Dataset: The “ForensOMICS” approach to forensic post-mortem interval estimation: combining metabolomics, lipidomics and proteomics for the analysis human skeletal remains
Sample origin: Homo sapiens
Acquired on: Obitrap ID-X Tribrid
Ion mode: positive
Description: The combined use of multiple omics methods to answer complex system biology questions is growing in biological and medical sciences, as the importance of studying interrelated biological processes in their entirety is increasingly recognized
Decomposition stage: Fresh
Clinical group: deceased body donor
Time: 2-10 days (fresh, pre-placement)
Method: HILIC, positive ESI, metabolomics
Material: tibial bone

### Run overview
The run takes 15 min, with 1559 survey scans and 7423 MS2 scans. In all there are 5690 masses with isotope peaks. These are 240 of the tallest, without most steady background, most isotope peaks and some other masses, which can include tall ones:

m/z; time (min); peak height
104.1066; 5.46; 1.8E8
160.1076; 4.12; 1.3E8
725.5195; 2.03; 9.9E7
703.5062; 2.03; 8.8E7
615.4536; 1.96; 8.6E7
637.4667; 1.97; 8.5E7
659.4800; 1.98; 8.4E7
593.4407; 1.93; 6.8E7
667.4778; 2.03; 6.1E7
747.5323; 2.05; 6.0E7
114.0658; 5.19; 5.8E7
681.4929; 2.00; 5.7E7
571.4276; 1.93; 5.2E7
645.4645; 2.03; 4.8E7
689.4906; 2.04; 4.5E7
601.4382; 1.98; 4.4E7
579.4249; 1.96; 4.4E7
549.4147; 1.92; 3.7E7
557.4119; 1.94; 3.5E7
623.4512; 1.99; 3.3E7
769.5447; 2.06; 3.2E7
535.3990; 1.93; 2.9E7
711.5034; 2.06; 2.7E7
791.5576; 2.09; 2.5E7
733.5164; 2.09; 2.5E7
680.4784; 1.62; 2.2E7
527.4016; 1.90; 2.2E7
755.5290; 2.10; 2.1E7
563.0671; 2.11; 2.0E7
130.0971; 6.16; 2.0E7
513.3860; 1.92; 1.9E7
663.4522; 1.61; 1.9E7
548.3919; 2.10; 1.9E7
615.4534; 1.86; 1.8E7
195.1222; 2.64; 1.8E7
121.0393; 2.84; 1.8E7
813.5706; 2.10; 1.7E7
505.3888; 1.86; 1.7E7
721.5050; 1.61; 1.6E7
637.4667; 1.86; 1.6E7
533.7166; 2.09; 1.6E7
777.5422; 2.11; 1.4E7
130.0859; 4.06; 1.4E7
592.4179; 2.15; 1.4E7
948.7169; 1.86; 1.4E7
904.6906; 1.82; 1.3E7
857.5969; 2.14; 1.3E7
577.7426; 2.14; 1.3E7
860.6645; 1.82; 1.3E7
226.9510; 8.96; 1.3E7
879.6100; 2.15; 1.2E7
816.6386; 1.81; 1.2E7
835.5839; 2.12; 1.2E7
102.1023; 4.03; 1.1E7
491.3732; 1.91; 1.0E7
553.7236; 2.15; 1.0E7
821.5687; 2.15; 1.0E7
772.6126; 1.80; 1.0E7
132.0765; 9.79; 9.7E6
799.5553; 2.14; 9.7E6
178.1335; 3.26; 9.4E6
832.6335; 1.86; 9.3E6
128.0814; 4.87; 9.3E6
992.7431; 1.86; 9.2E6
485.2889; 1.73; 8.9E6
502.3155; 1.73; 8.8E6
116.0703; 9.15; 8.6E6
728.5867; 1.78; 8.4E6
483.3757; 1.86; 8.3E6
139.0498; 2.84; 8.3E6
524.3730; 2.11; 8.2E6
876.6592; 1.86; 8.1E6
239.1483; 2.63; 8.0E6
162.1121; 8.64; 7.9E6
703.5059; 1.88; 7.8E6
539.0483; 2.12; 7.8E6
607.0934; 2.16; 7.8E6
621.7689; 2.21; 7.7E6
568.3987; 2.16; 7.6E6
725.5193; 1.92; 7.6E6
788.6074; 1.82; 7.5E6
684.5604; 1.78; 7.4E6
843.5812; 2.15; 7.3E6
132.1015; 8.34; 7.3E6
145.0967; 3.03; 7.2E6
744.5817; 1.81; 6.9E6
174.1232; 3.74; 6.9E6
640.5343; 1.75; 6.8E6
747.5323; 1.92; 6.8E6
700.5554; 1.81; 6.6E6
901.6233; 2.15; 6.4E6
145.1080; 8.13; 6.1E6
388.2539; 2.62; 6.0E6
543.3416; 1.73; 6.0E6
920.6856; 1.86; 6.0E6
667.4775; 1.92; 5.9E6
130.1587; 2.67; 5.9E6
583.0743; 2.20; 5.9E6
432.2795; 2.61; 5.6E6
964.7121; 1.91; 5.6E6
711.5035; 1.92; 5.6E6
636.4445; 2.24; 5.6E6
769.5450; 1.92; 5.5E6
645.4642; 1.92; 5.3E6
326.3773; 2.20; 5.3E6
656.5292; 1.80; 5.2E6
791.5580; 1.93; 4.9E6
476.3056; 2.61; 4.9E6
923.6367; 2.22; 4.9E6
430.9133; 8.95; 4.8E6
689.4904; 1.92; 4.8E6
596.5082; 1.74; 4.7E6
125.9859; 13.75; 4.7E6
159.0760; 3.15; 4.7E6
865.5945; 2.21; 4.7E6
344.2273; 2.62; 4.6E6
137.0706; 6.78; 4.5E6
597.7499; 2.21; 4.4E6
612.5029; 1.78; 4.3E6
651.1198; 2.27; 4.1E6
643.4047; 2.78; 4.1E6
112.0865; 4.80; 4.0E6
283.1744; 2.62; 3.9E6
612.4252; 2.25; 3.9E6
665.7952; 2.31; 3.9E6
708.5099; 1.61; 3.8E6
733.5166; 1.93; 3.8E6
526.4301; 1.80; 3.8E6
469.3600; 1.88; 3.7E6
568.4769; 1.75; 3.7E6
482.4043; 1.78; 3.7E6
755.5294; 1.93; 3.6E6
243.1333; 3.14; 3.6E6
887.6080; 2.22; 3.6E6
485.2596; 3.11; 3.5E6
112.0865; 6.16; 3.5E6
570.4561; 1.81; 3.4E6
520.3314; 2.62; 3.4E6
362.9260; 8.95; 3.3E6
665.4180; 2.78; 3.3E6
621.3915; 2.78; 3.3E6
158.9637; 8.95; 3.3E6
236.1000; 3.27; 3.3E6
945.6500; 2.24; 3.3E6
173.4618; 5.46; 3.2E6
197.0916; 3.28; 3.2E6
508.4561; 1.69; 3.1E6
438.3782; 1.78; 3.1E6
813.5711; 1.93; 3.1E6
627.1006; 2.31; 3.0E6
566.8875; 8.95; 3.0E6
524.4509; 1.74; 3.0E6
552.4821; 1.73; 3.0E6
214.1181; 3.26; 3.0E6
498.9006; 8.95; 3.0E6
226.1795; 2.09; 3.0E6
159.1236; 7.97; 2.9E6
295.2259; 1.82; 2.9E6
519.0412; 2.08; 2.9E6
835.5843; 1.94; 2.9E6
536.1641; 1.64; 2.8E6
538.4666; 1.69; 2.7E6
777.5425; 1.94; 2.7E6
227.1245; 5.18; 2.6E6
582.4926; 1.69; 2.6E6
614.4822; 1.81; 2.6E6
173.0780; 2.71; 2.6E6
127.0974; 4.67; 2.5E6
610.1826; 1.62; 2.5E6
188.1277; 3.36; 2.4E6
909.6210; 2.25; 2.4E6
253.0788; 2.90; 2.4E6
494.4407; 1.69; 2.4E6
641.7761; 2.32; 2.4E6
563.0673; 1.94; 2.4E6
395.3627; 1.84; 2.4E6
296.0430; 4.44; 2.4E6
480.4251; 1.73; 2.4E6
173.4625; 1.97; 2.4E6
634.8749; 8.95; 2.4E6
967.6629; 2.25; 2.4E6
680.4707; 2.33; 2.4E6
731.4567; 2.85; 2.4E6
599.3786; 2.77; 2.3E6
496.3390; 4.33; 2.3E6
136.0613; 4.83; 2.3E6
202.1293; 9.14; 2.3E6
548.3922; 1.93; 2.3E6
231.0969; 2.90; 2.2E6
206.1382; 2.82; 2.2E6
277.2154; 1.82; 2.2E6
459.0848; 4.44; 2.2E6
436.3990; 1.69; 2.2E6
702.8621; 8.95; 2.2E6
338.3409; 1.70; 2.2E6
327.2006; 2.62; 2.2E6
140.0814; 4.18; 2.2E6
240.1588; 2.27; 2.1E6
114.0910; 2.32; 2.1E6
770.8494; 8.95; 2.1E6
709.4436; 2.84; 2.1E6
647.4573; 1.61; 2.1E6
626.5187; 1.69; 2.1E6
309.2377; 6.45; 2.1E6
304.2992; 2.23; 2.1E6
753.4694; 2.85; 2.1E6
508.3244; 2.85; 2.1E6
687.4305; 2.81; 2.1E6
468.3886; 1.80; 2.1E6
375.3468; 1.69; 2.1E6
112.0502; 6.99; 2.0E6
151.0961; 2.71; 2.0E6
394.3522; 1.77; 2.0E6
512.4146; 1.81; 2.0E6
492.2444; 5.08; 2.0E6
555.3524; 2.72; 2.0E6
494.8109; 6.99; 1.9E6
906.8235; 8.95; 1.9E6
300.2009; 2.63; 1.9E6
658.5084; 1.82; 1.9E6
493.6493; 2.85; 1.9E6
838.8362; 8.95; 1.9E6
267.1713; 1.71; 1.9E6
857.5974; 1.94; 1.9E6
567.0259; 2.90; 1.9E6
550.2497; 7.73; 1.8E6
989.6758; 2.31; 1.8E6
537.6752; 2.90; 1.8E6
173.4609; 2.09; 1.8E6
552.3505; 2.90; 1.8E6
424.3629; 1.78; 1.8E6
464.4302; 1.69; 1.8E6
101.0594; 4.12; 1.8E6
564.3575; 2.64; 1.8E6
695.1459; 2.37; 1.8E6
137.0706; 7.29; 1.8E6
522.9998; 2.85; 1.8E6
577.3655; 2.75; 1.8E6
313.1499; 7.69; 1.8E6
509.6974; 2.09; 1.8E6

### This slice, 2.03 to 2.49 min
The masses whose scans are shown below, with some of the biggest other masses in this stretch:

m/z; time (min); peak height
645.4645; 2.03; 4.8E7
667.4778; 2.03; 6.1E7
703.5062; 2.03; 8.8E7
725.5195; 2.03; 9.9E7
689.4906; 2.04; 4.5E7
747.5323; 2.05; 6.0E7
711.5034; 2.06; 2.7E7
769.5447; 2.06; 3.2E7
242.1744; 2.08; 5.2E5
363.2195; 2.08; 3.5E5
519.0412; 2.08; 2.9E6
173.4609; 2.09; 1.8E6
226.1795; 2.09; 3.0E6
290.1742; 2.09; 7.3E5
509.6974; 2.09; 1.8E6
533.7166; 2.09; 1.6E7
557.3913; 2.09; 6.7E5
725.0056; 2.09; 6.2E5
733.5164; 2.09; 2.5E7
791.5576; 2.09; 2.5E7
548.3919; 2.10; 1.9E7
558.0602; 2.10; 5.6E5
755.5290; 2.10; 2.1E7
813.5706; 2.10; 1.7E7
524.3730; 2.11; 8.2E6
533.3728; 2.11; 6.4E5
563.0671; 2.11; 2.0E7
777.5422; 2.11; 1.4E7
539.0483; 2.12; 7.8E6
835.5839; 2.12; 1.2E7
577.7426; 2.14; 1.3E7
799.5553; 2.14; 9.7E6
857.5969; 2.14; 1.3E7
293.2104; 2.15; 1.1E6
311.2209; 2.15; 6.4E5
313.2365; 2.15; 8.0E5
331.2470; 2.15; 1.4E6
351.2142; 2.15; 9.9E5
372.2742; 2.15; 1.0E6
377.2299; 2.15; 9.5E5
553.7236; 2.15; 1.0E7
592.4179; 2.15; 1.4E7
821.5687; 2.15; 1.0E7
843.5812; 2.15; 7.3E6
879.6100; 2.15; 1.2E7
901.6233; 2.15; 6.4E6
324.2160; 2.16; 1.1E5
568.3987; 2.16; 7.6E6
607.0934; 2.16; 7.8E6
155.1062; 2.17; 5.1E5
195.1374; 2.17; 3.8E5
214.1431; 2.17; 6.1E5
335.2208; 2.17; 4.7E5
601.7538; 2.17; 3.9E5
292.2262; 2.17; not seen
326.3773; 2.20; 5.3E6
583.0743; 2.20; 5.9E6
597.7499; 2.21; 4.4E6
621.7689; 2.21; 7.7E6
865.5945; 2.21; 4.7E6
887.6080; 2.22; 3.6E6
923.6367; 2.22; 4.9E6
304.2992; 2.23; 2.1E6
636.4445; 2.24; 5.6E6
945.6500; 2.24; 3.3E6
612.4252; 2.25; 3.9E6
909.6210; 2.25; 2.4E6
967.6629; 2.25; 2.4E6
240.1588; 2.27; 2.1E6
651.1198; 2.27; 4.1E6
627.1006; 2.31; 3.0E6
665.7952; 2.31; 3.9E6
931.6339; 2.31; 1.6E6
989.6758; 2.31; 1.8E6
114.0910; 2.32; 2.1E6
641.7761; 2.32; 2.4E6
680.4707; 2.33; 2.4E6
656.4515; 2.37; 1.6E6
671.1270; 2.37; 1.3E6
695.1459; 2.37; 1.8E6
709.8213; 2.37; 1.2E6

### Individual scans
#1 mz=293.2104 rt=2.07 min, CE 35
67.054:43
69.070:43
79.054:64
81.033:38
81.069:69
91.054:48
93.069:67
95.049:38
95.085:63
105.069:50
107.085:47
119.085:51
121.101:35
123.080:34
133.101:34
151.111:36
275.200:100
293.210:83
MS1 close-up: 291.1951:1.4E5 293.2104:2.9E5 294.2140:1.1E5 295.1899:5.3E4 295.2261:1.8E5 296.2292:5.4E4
Composition C18H29O3+; not identified further. Estimated probability 1.00.
Assigned peaks: 293.210 = C18H29O3+ (precursor); 275.200 = C18H27O2+ loss of H2O; 151.111 = C10H15O+ loss of C8H14O2; 133.101 = C10H13+ loss of C8H16O3; 123.080 = C8H11O+ loss of C10H18O2; 121.101 = C9H13+ loss of C9H16O3; 119.085 = C9H11+ loss of C9H18O3; 107.085 = C8H11+ loss of C10H18O3; 105.069 = C8H9+ loss of C10H20O3; 95.085 = C7H11+ loss of C11H18O3; 95.049 = C6H7O+ loss of C12H22O2; 93.069 = C7H9+; 91.054 = C7H7+; 81.069 = C6H9+; 81.033 = C5H5O+; 79.054 = C6H7+; 69.070 = C5H9+; 67.054 = C5H7+

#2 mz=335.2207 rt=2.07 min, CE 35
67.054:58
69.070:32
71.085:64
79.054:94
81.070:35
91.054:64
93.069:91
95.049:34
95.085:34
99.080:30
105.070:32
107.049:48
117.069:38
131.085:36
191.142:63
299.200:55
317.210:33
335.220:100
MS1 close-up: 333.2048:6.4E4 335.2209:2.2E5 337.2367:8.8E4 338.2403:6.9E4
Composition C20H31O4+; not identified further. Estimated probability 1.00.
Assigned peaks: 335.220 = C20H31O4+ (precursor); 317.210 = C20H29O3+ loss of H2O; 299.200 = C20H27O2+ loss of 2 H2O; 191.142 = C13H19O+ loss of C7H12O3; 131.085 = C10H11+; 117.069 = C9H9+; 107.049 = C7H7O+; 105.070 = C8H9+; 99.080 = C6H11O+; 95.085 = C7H11+; 95.049 = C6H7O+; 93.069 = C7H9+; 91.054 = C7H7+; 81.070 = C6H9+; 79.054 = C6H7+; 71.085 = C5H11+; 69.070 = C5H9+; 67.054 = C5H7+

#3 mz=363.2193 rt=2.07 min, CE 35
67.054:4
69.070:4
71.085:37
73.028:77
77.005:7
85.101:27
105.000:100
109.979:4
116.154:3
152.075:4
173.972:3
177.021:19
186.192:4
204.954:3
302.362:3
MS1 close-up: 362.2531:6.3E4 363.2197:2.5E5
Tentative composition C18H35O5S+. Estimated probability 0.80.
Assigned peaks: 177.021 = C6H9O4S+ loss of C12H26O; 105.000 = C3H5O2S+; 85.101 = C6H13+; 77.005 = C2H5OS+; 73.028 = C3H5O2+; 71.085 = C5H11+; 67.054 = C5H7+
Candidates for C18H34O5S [M+H]+, with the chance of each: CCCCCCCCCCCCOC(=O)CCS(=O)CCC(=O)O (in silico) (17%); none of these (83%)

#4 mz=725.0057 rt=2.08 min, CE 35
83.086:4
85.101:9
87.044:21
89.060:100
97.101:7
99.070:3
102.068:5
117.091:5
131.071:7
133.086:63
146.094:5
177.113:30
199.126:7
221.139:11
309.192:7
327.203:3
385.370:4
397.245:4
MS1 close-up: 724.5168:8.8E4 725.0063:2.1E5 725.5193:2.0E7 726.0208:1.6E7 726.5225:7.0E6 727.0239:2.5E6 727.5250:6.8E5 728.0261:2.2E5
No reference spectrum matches. No formula scored well. The spectrum may be mixed.

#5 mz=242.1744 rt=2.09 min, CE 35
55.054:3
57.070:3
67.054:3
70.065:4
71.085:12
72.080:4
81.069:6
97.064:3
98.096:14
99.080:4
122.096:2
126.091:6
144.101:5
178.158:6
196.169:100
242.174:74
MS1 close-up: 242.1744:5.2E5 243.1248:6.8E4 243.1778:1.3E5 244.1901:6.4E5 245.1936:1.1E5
Ion C13H24NO3+, likely [M+H]+ of C13H23NO3; structure open. Estimated probability 0.96. Class: Carboxylic acids and derivatives.
Assigned peaks: 242.174 = C13H24NO3+ (precursor); 196.169 = C12H22NO+ loss of CH2O2; 178.158 = C12H20N+ loss of CH2O2 + H2O; 144.101 = C7H14NO2+ loss of C6H10O; 126.091 = C7H12NO+ loss of C6H12O2; 98.096 = C6H12N+ loss of C7H12O3; 81.069 = C6H9+ loss of C7H15NO3; 71.085 = C5H11+ loss of C8H13NO3; 70.065 = C4H8N+ loss of C9H16O3

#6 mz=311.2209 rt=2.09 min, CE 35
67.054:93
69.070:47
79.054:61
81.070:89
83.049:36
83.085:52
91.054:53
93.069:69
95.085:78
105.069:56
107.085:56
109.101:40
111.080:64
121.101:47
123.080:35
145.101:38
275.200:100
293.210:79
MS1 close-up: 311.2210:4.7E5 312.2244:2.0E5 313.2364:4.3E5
Composition C18H31O4+; not identified further. Estimated probability 1.00.
Assigned peaks: 293.210 = C18H29O3+ loss of H2O; 275.200 = C18H27O2+ loss of 2 H2O; 145.101 = C11H13+; 123.080 = C8H11O+ loss of C10H20O3; 121.101 = C9H13+ loss of C9H18O4; 111.080 = C7H11O+; 109.101 = C8H13+; 107.085 = C8H11+; 105.069 = C8H9+; 95.085 = C7H11+; 93.069 = C7H9+; 91.054 = C7H7+; 83.085 = C6H11+; 83.049 = C5H7O+; 81.070 = C6H9+; 79.054 = C6H7+; 69.070 = C5H9+; 67.054 = C5H7+

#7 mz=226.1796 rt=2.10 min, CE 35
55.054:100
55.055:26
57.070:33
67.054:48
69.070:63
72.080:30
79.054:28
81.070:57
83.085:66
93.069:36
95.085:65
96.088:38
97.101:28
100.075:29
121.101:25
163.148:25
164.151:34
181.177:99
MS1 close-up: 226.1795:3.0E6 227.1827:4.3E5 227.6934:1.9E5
Tentative composition C13H24NO2+. Estimated probability 0.60.
Assigned peaks: 163.148 = C12H19+ loss of CH5NO2; 121.101 = C9H13+ loss of C4H11NO2; 100.075 = C5H10NO+ loss of C8H14O; 97.101 = C7H13+ loss of C6H11NO2; 95.085 = C7H11+ loss of C6H13NO2; 93.069 = C7H9+ loss of C6H15NO2; 83.085 = C6H11+ loss of C7H13NO2; 81.070 = C6H9+ loss of C7H15NO2; 79.054 = C6H7+ loss of C7H17NO2; 72.080 = C4H10N+ loss of C9H14O2; 69.070 = C5H9+ loss of C8H15NO2; 67.054 = C5H7+ loss of C8H17NO2; 57.070 = C4H9+ loss of C9H15NO2; 55.054 = C4H7+ loss of C9H17NO2

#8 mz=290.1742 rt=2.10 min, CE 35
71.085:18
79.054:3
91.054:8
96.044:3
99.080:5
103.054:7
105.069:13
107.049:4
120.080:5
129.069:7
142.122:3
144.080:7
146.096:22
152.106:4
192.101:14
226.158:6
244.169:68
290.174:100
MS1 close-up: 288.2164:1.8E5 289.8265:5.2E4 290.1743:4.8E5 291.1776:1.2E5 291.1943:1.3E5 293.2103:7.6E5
Composition C17H24NO3+; not identified further. Estimated probability 1.00. Class: Carboxylic acids and derivatives.
Assigned peaks: 290.174 = C17H24NO3+ (precursor); 244.169 = C16H22NO+ loss of CH2O2; 226.158 = C16H20N+ loss of CH2O2 + H2O; 192.101 = C11H14NO2+ loss of C6H10O; 152.106 = C9H14NO+ loss of C8H10O2; 146.096 = C10H12N+ loss of C7H12O3; 144.080 = C10H10N+ loss of C7H14O3; 142.122 = C8H16NO+ loss of C9H8O2; 129.069 = C10H9+ loss of C7H15NO3; 120.080 = C8H10N+ loss of C9H14O3; 107.049 = C7H7O+ loss of C10H17NO2; 105.069 = C8H9+ loss of C9H15NO3; 103.054 = C8H7+ loss of C9H17NO3; 99.080 = C6H11O+ loss of C11H13NO2; 96.044 = C5H6NO+ loss of C12H18O2; 91.054 = C7H7+ loss of C10H17NO3; 79.054 = C6H7+; 71.085 = C5H11+

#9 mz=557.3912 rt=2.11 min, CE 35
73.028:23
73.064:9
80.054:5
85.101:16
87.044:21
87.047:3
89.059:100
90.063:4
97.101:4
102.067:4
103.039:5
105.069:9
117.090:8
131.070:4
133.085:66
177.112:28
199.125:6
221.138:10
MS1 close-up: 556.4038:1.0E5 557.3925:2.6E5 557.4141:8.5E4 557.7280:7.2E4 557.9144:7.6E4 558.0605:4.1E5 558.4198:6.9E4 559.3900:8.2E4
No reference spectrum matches. No formula scored well.

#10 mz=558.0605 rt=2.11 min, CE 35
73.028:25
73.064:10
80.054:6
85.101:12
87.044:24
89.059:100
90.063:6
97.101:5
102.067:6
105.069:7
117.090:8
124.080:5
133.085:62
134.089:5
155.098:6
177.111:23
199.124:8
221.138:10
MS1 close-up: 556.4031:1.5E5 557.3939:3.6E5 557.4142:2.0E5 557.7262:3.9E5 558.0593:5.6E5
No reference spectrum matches. Ranked ion formulas (unconfirmed): C14H26NO18P2+ 0.09. The spectrum may be mixed.

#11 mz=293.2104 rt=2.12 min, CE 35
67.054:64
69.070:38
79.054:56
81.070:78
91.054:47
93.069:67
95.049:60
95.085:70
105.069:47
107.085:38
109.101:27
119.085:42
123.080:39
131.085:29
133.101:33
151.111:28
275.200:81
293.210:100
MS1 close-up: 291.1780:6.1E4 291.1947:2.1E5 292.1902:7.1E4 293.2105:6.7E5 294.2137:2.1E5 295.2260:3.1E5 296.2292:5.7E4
Elutes with scan 6, which has this ion among its fragments, so it may be a piece broken off in the ion source. Going by this scan only: Composition C18H29O3+; not identified further. Estimated probability 1.00. Class: Fatty Acyls.
Assigned peaks: 293.210 = C18H29O3+ (precursor); 275.200 = C18H27O2+ loss of H2O; 151.111 = C10H15O+ loss of C8H14O2; 133.101 = C10H13+ loss of C8H16O3; 131.085 = C10H11+ loss of C8H18O3; 123.080 = C8H11O+ loss of C10H18O2; 119.085 = C9H11+ loss of C9H18O3; 109.101 = C8H13+ loss of C10H16O3; 107.085 = C8H11+ loss of C10H18O3; 105.069 = C8H9+ loss of C10H20O3; 95.085 = C7H11+ loss of C11H18O3; 95.049 = C6H7O+ loss of C12H22O2; 93.069 = C7H9+; 91.054 = C7H7+; 81.070 = C6H9+; 79.054 = C6H7+; 69.070 = C5H9+; 67.054 = C5H7+

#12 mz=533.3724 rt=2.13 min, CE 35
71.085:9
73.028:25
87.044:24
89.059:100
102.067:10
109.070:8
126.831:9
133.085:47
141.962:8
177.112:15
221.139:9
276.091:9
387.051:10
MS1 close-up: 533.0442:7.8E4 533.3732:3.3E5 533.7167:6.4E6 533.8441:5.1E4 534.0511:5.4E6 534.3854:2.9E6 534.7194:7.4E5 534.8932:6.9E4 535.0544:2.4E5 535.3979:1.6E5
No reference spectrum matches. No formula scored well. The spectrum may be mixed.

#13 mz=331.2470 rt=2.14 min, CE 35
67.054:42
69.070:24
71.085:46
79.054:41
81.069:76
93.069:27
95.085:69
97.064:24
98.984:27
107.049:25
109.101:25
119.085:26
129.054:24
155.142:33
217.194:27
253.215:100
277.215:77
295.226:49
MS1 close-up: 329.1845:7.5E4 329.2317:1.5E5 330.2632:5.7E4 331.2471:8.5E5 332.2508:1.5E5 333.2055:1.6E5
Ion C18H35O5+, likely [M+H]+ of C18H34O5; structure open. Estimated probability 0.98.
Assigned peaks: 295.226 = C18H31O3+ loss of 2 H2O; 277.215 = C18H29O2+ loss of 3 H2O; 253.215 = C16H29O2+ loss of C2H6O3; 217.194 = C16H25+; 155.142 = C10H19O+ loss of C8H16O4; 129.054 = C6H9O3+; 119.085 = C9H11+; 109.101 = C8H13+; 107.049 = C7H7O+; 97.064 = C6H9O+; 95.085 = C7H11+; 93.069 = C7H9+; 81.069 = C6H9+; 79.054 = C6H7+; 71.085 = C5H11+; 69.070 = C5H9+; 67.054 = C5H7+

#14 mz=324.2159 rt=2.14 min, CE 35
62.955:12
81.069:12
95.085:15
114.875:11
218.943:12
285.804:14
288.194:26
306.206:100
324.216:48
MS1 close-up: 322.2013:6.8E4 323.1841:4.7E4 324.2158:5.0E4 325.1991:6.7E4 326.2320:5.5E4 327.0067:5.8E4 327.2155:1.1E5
Composition C18H30NO4+; not identified further. Estimated probability 0.98.
Assigned peaks: 324.216 = C18H30NO4+ (precursor); 306.206 = C18H28NO3+ loss of H2O; 288.194 = C18H26NO2+ loss of 2 H2O; 95.085 = C7H11+; 81.069 = C6H9+

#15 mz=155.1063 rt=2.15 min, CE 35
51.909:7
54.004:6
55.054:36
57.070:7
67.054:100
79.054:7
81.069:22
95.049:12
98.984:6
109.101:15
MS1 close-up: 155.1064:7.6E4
Composition C9H15O2+; not identified further. Estimated probability 1.00.
Assigned peaks: 109.101 = C8H13+ loss of CH2O2; 95.049 = C6H7O+ loss of C3H8O; 81.069 = C6H9+ loss of C3H6O2; 79.054 = C6H7+ loss of C3H8O2; 67.054 = C5H7+ loss of C4H8O2; 57.070 = C4H9+ loss of C5H6O2; 55.054 = C4H7+ loss of C5H8O2

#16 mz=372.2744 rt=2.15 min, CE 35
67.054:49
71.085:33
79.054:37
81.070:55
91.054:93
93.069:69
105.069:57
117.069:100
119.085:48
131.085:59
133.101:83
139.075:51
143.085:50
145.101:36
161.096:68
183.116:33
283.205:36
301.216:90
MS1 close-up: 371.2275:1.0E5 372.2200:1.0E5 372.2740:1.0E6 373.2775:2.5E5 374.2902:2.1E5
Ion C20H38NO5+, likely [M+NH4]+ of C20H34O5; structure open. Estimated probability 0.95. Class: Fatty Acyls.
Assigned peaks: 301.216 = C20H29O2+; 283.205 = C20H27O+; 183.116 = C14H15+; 161.096 = C11H13O+; 145.101 = C11H13+; 143.085 = C11H11+; 139.075 = C8H11O2+; 133.101 = C10H13+; 131.085 = C10H11+; 119.085 = C9H11+; 117.069 = C9H9+; 105.069 = C8H9+; 93.069 = C7H9+; 91.054 = C7H7+; 81.070 = C6H9+; 79.054 = C6H7+; 71.085 = C5H11+; 67.054 = C5H7+
Candidates for C20H34O5 [M+NH4]+, with the chance of each: 13,14-dihydro-15-keto-PGF2alpha (LMFA03010027), CCCCCC(=O)CCC1C(O)CC(O)C1CC=CCCCC(=O)O (36%); none of these (64%)

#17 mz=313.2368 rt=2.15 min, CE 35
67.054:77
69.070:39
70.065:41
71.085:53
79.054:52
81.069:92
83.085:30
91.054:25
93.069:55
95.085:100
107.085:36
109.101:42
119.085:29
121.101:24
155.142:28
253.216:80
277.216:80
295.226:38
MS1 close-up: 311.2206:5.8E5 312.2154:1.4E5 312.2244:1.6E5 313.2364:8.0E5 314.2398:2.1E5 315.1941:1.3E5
Comes out with scan 13, and together they fit one molecule, C18H34O5, as [M+H]+ there and [M+H-H2O]+ here. Going by this scan only: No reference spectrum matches. No formula scored well. Neutral losses: H2O to 295.226, 2 H2O to 277.216, C2H4O2 to 253.216.

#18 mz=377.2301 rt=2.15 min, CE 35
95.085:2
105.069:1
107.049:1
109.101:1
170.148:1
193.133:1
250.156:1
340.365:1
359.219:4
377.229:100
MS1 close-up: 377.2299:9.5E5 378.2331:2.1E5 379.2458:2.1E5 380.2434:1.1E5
Appears at about the same time as scan 16, and the two masses fit one molecule, C20H34O5, as [M+NH4]+ there and [M+Na]+ here. That would make the ion C20H34NaO5+.
Assigned peaks: 377.229 = C20H34NaO5+ (precursor); 359.219 = C20H32NaO4+ loss of H2O; 250.156 = C15H22O3+•; 109.101 = C8H13+; 107.049 = C7H7O+; 105.069 = C8H9+; 95.085 = C7H11+

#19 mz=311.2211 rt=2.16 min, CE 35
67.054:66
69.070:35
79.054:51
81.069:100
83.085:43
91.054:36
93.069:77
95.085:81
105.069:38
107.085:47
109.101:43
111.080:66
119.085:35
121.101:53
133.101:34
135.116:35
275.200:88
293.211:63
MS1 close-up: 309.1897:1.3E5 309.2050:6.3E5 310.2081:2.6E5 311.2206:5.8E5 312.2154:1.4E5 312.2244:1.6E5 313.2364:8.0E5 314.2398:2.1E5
Composition C18H31O4+; not identified further. Estimated probability 1.00. Class: Fatty Acyls.
Assigned peaks: 293.211 = C18H29O3+ loss of H2O; 275.200 = C18H27O2+ loss of 2 H2O; 135.116 = C10H15+ loss of C8H16O4; 133.101 = C10H13+ loss of C8H18O4; 121.101 = C9H13+ loss of C9H18O4; 119.085 = C9H11+ loss of C9H20O4; 111.080 = C7H11O+; 109.101 = C8H13+; 107.085 = C8H11+; 105.069 = C8H9+; 95.085 = C7H11+; 93.069 = C7H9+; 91.054 = C7H7+; 83.085 = C6H11+; 81.069 = C6H9+; 79.054 = C6H7+; 69.070 = C5H9+; 67.054 = C5H7+

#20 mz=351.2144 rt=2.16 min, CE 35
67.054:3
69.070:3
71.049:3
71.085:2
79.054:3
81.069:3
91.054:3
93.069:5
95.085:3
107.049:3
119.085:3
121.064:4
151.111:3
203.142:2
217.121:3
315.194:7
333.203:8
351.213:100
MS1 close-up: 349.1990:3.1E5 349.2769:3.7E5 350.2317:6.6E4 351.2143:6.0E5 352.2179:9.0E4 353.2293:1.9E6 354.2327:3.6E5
Tentative composition C20H31O5+. This scan alone may not settle the call. Estimated probability 0.82.
Assigned peaks: 351.213 = C20H31O5+ (precursor); 315.194 = C20H27O3+ loss of 2 H2O; 217.121 = C14H17O2+ loss of C6H14O3; 203.142 = C14H19O+ loss of C6H12O4; 151.111 = C10H15O+; 121.064 = C8H9O+; 119.085 = C9H11+; 107.049 = C7H7O+; 95.085 = C7H11+; 93.069 = C7H9+; 91.054 = C7H7+; 81.069 = C6H9+; 79.054 = C6H7+; 71.085 = C5H11+; 71.049 = C4H7O+; 69.070 = C5H9+; 67.054 = C5H7+

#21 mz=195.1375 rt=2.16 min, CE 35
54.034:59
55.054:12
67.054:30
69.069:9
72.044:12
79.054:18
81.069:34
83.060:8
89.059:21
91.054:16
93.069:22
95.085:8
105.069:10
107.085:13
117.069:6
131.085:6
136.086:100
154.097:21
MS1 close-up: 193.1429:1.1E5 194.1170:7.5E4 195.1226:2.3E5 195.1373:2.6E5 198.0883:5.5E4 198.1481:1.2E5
Ion C12H19O2+, likely [M+H]+ of C12H18O2; structure open. Some main peaks are unassigned, so the spectrum may be mixed.

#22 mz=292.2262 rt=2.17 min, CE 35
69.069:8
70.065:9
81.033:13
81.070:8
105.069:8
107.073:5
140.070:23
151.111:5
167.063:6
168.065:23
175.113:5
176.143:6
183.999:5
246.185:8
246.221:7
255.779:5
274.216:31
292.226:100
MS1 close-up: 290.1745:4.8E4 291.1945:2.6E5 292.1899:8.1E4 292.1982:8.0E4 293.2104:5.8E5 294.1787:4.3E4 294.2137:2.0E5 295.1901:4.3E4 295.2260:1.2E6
Composition C18H30NO2+; not identified further. Estimated probability 0.97.
Assigned peaks: 292.226 = C18H30NO2+ (precursor); 274.216 = C18H28NO+ loss of H2O; 246.221 = C17H28N+ loss of CH2O2; 246.185 = C16H24NO+ loss of C2H6O; 176.143 = C12H18N+ loss of C6H12O2; 151.111 = C10H15O+ loss of C8H15NO; 140.070 = C7H10NO2+ loss of C11H20; 107.073 = C7H9N+•; 105.069 = C8H9+ loss of C10H21NO2; 81.070 = C6H9+; 81.033 = C5H5O+; 70.065 = C4H8N+; 69.069 = C5H9+

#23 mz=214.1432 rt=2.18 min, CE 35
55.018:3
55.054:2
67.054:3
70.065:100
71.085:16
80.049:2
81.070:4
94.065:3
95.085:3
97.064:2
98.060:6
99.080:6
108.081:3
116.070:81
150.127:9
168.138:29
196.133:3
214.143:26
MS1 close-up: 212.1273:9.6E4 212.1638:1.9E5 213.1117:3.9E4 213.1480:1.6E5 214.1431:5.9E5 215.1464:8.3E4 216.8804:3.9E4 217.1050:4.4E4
Ion C11H20NO3+, likely [M+H]+ of C11H19NO3; structure open. Estimated probability 0.96. Class: Carboxylic acids and derivatives.
Assigned peaks: 214.143 = C11H20NO3+ (precursor); 168.138 = C10H18NO+ loss of CH2O2; 150.127 = C10H16N+ loss of CH2O2 + H2O; 116.070 = C5H10NO2+ loss of C6H10O; 99.080 = C6H11O+ loss of C5H9NO2; 98.060 = C5H8NO+ loss of C6H12O2; 71.085 = C5H11+ loss of C6H9NO3; 70.065 = C4H8N+ loss of C7H12O3
Candidates for C11H19NO3 [M+H]+, with the chance of each: 1-(4-methylpentanoyl)pyrrolidine-2-carboxylic acid, CC(C)CCC(=O)N1CCCC1C(=O)O (in silico) (11%); 1-hexanoylpyrrolidine-2-carboxylic acid, CCCCCC(=O)N1CCCC1C(=O)O (8%); none of these (81%)

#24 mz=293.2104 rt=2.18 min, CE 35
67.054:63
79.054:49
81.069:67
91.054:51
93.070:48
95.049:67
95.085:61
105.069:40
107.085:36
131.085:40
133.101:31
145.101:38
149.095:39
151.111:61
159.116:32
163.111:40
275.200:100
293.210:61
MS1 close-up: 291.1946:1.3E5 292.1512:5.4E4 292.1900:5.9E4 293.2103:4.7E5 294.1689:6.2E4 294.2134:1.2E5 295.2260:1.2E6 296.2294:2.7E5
Comes out with scan 6, which has this ion among its fragments, so it may be a piece broken off in the ion source. Going by this scan only: Composition C18H29O3+; not identified further. Estimated probability 1.00. Class: Fatty Acyls.
Assigned peaks: 293.210 = C18H29O3+ (precursor); 275.200 = C18H27O2+ loss of H2O; 163.111 = C11H15O+ loss of C7H14O2; 159.116 = C12H15+ loss of C6H14O3; 151.111 = C10H15O+ loss of C8H14O2; 149.095 = C10H13O+ loss of C8H16O2; 145.101 = C11H13+ loss of C7H16O3; 133.101 = C10H13+ loss of C8H16O3; 131.085 = C10H11+ loss of C8H18O3; 107.085 = C8H11+ loss of C10H18O3; 105.069 = C8H9+ loss of C10H20O3; 95.085 = C7H11+ loss of C11H18O3; 95.049 = C6H7O+ loss of C12H22O2; 93.070 = C7H9+; 91.054 = C7H7+; 81.069 = C6H9+; 79.054 = C6H7+; 67.054 = C5H7+

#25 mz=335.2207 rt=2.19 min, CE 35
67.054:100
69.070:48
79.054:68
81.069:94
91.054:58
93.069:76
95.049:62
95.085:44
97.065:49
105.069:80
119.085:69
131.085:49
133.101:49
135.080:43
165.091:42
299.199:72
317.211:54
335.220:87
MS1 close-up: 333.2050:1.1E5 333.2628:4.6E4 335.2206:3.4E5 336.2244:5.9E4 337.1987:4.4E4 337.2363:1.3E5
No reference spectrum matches. No formula scored well. Neutral losses: 2 H2O to 299.199.

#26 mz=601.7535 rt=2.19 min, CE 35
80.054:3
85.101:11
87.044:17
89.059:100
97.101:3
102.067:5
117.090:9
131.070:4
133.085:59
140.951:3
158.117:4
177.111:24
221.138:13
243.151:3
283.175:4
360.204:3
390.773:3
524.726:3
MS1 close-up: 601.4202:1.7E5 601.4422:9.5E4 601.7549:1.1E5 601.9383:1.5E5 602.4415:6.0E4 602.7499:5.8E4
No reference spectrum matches. No formula scored well. The spectrum may be mixed.

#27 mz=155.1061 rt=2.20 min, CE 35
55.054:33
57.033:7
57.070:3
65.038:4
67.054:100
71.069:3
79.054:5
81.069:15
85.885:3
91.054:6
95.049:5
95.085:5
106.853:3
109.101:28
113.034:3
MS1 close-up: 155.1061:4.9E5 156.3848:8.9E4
Composition C9H15O2+; not identified further. Estimated probability 1.00.
Assigned peaks: 109.101 = C8H13+ loss of CH2O2; 95.085 = C7H11+ loss of C2H4O2; 95.049 = C6H7O+ loss of C3H8O; 91.054 = C7H7+; 81.069 = C6H9+ loss of C3H6O2; 79.054 = C6H7+ loss of C3H8O2; 67.054 = C5H7+ loss of C4H8O2; 57.033 = C3H5O+ loss of C6H10O; 55.054 = C4H7+ loss of C5H8O2

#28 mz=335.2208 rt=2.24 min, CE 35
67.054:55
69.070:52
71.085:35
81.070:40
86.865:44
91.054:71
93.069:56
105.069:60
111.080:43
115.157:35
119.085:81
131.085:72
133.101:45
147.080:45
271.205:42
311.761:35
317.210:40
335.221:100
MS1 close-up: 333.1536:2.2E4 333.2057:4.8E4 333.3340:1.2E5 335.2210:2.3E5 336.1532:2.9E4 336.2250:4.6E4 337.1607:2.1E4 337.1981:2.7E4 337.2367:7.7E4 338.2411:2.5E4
Composition C20H31O4+; not identified further. Estimated probability 1.00.
Assigned peaks: 335.221 = C20H31O4+ (precursor); 317.210 = C20H29O3+ loss of H2O; 271.205 = C19H27O+ loss of CH2O2 + H2O; 147.080 = C10H11O+ loss of C10H20O3; 133.101 = C10H13+; 131.085 = C10H11+; 119.085 = C9H11+; 111.080 = C7H11O+; 105.069 = C8H9+; 93.069 = C7H9+; 91.054 = C7H7+; 81.070 = C6H9+; 71.085 = C5H11+; 69.070 = C5H9+; 67.054 = C5H7+

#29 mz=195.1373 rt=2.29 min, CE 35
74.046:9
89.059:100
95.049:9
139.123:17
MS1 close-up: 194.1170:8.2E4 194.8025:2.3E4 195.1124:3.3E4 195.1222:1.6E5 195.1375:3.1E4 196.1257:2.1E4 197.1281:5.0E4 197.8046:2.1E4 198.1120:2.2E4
Composition C12H19O2+; not identified further. Estimated probability 0.92.
Assigned peaks: 95.049 = C6H7O+ loss of C6H12O
Candidates for C12H18O2 [M+H]+, with the chance of each: 5-phenylmethoxypentan-1-ol, OCCCCCOCc1ccccc1 (14%); 2,7-dimethyl-11-oxatricyclo[6.2.1.02,6]undec-9-en-6-ol, CC1C2C=CC(O2)C2(C)CCCC12O (3%); [(5E)-3,7-dimethylocta-1,5,7-trien-3-yl] acetate, C=CC(C)(CC=CC(=C)C)OC(C)=O (3%); none of these (80%)

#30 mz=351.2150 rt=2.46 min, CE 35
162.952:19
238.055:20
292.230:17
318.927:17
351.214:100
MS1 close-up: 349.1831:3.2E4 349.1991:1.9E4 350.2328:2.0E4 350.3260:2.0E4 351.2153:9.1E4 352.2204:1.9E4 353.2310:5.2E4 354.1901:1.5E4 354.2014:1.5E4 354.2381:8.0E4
Composition C20H31O5+; not identified further. This scan alone may not settle the call.

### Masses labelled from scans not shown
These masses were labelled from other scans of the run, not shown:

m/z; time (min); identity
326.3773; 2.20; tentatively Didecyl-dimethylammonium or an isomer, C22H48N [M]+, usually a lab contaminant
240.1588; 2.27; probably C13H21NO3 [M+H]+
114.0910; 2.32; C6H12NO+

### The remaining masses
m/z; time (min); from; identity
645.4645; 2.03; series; likely an ethoxylated polymer, one of a series 44.026 Da apart in neutral mass
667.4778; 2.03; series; likely an ethoxylated polymer, one of a series 44.026 Da apart in neutral mass
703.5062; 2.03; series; likely an ethoxylated polymer, one of a series 44.026 Da apart in neutral mass
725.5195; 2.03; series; likely an ethoxylated polymer, one of a series 44.026 Da apart in neutral mass
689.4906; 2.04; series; likely an ethoxylated polymer, one of a series 44.026 Da apart in neutral mass
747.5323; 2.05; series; likely an ethoxylated polymer, one of a series 44.026 Da apart in neutral mass
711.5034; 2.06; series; likely an ethoxylated polymer, one of a series 44.026 Da apart in neutral mass
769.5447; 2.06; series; likely an ethoxylated polymer, one of a series 44.026 Da apart in neutral mass
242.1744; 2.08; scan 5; probably C13H23NO3 [M+H]+
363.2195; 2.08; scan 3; tentatively C18H35O5S+
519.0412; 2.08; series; likely an ethoxylated polymer, one of a series 44.026 Da apart in neutral mass
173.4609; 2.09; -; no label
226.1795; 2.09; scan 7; tentatively C13H24NO2+
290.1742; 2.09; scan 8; C17H24NO3+
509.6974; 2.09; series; likely an ethoxylated polymer, one of a series 44.026 Da apart in neutral mass
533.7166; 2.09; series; likely an ethoxylated polymer, one of a series 44.026 Da apart in neutral mass
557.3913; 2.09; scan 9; no label
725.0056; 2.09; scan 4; no label
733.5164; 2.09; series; likely an ethoxylated polymer, one of a series 44.026 Da apart in neutral mass
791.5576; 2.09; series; likely an ethoxylated polymer, one of a series 44.026 Da apart in neutral mass
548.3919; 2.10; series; likely an ethoxylated polymer, one of a series 44.026 Da apart in neutral mass
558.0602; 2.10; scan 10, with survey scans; probably an isotope peak of 557.3913
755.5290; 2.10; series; likely an ethoxylated polymer, one of a series 44.026 Da apart in neutral mass
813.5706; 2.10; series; likely an ethoxylated polymer, one of a series 44.026 Da apart in neutral mass
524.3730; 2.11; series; likely an ethoxylated polymer, one of a series 44.026 Da apart in neutral mass
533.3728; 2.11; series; likely an ethoxylated polymer, one of a series 44.026 Da apart in neutral mass
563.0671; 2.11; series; likely an ethoxylated polymer, one of a series 44.026 Da apart in neutral mass
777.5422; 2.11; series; likely an ethoxylated polymer, one of a series 44.026 Da apart in neutral mass
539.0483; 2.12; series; likely an ethoxylated polymer, one of a series 44.026 Da apart in neutral mass
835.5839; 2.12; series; likely an ethoxylated polymer, one of a series 44.026 Da apart in neutral mass
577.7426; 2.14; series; likely an ethoxylated polymer, one of a series 44.026 Da apart in neutral mass
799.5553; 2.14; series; likely an ethoxylated polymer, one of a series 44.026 Da apart in neutral mass
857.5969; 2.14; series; likely an ethoxylated polymer, one of a series 44.026 Da apart in neutral mass
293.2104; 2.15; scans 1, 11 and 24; C18H29O3+
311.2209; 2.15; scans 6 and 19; C18H31O4+
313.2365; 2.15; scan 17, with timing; probably [M+H-H2O]+ of the molecule that gives 331.2470 (C18H34O5)
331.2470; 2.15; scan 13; probably C18H34O5 [M+H]+
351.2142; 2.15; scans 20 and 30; tentatively C20H31O5+
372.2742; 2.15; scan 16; probably C20H34O5 [M+NH4]+
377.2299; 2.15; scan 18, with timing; probably [M+Na]+ of the molecule that gives 372.2742 (C20H34O5)
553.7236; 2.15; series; likely an ethoxylated polymer, one of a series 44.026 Da apart in neutral mass
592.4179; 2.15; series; likely an ethoxylated polymer, one of a series 44.026 Da apart in neutral mass
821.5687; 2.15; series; likely an ethoxylated polymer, one of a series 44.026 Da apart in neutral mass
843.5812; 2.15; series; likely an ethoxylated polymer, one of a series 44.026 Da apart in neutral mass
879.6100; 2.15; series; likely an ethoxylated polymer, one of a series 44.026 Da apart in neutral mass
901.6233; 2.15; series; likely an ethoxylated polymer, one of a series 44.026 Da apart in neutral mass
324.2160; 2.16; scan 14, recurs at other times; C18H30NO4+ (perhaps background, or a peak's tail)
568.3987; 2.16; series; likely an ethoxylated polymer, one of a series 44.026 Da apart in neutral mass
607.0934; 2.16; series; likely an ethoxylated polymer, one of a series 44.026 Da apart in neutral mass
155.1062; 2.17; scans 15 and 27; C9H15O2+
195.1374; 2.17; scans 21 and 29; probably C12H18O2 [M+H]+ (the spectrum may be mixed)
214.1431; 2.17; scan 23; probably C11H19NO3 [M+H]+
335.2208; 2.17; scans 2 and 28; C20H31O4+
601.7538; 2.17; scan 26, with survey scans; probably an isotope peak of 601.4183
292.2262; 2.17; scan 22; C18H30NO2+ (not in the survey scan, so doubtful)
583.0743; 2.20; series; likely an ethoxylated polymer, one of a series 44.026 Da apart in neutral mass
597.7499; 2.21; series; likely an ethoxylated polymer, one of a series 44.026 Da apart in neutral mass
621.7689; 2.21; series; likely an ethoxylated polymer, one of a series 44.026 Da apart in neutral mass
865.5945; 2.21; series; likely an ethoxylated polymer, one of a series 44.026 Da apart in neutral mass
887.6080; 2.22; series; likely an ethoxylated polymer, one of a series 44.026 Da apart in neutral mass
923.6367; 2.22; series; likely an ethoxylated polymer, one of a series 44.026 Da apart in neutral mass
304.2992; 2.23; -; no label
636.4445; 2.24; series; likely an ethoxylated polymer, one of a series 44.026 Da apart in neutral mass
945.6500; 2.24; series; likely an ethoxylated polymer, one of a series 44.026 Da apart in neutral mass
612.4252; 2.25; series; likely an ethoxylated polymer, one of a series 44.026 Da apart in neutral mass
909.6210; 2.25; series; likely an ethoxylated polymer, one of a series 44.026 Da apart in neutral mass
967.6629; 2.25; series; likely an ethoxylated polymer, one of a series 44.026 Da apart in neutral mass
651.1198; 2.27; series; likely an ethoxylated polymer, one of a series 44.026 Da apart in neutral mass
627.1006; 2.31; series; likely an ethoxylated polymer, one of a series 44.026 Da apart in neutral mass
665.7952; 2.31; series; likely an ethoxylated polymer, one of a series 44.026 Da apart in neutral mass
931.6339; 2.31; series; likely an ethoxylated polymer, one of a series 44.026 Da apart in neutral mass
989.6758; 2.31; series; likely an ethoxylated polymer, one of a series 44.026 Da apart in neutral mass
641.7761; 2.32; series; likely an ethoxylated polymer, one of a series 44.026 Da apart in neutral mass
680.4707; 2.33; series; likely an ethoxylated polymer, one of a series 44.026 Da apart in neutral mass
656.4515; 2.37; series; likely an ethoxylated polymer, one of a series 44.026 Da apart in neutral mass
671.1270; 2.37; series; likely an ethoxylated polymer, one of a series 44.026 Da apart in neutral mass
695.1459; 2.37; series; likely an ethoxylated polymer, one of a series 44.026 Da apart in neutral mass
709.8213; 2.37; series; likely an ethoxylated polymer, one of a series 44.026 Da apart in neutral mass

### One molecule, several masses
- At 2.15 min, 2 masses probably come from one molecule, C18H34O5: 331.2470 [M+H]+ and 313.2365 [M+H-H2O]+.
- At 2.15 min, 2 masses probably come from one molecule, C20H34O5: 372.2742 [M+NH4]+ and 377.2299 [M+Na]+.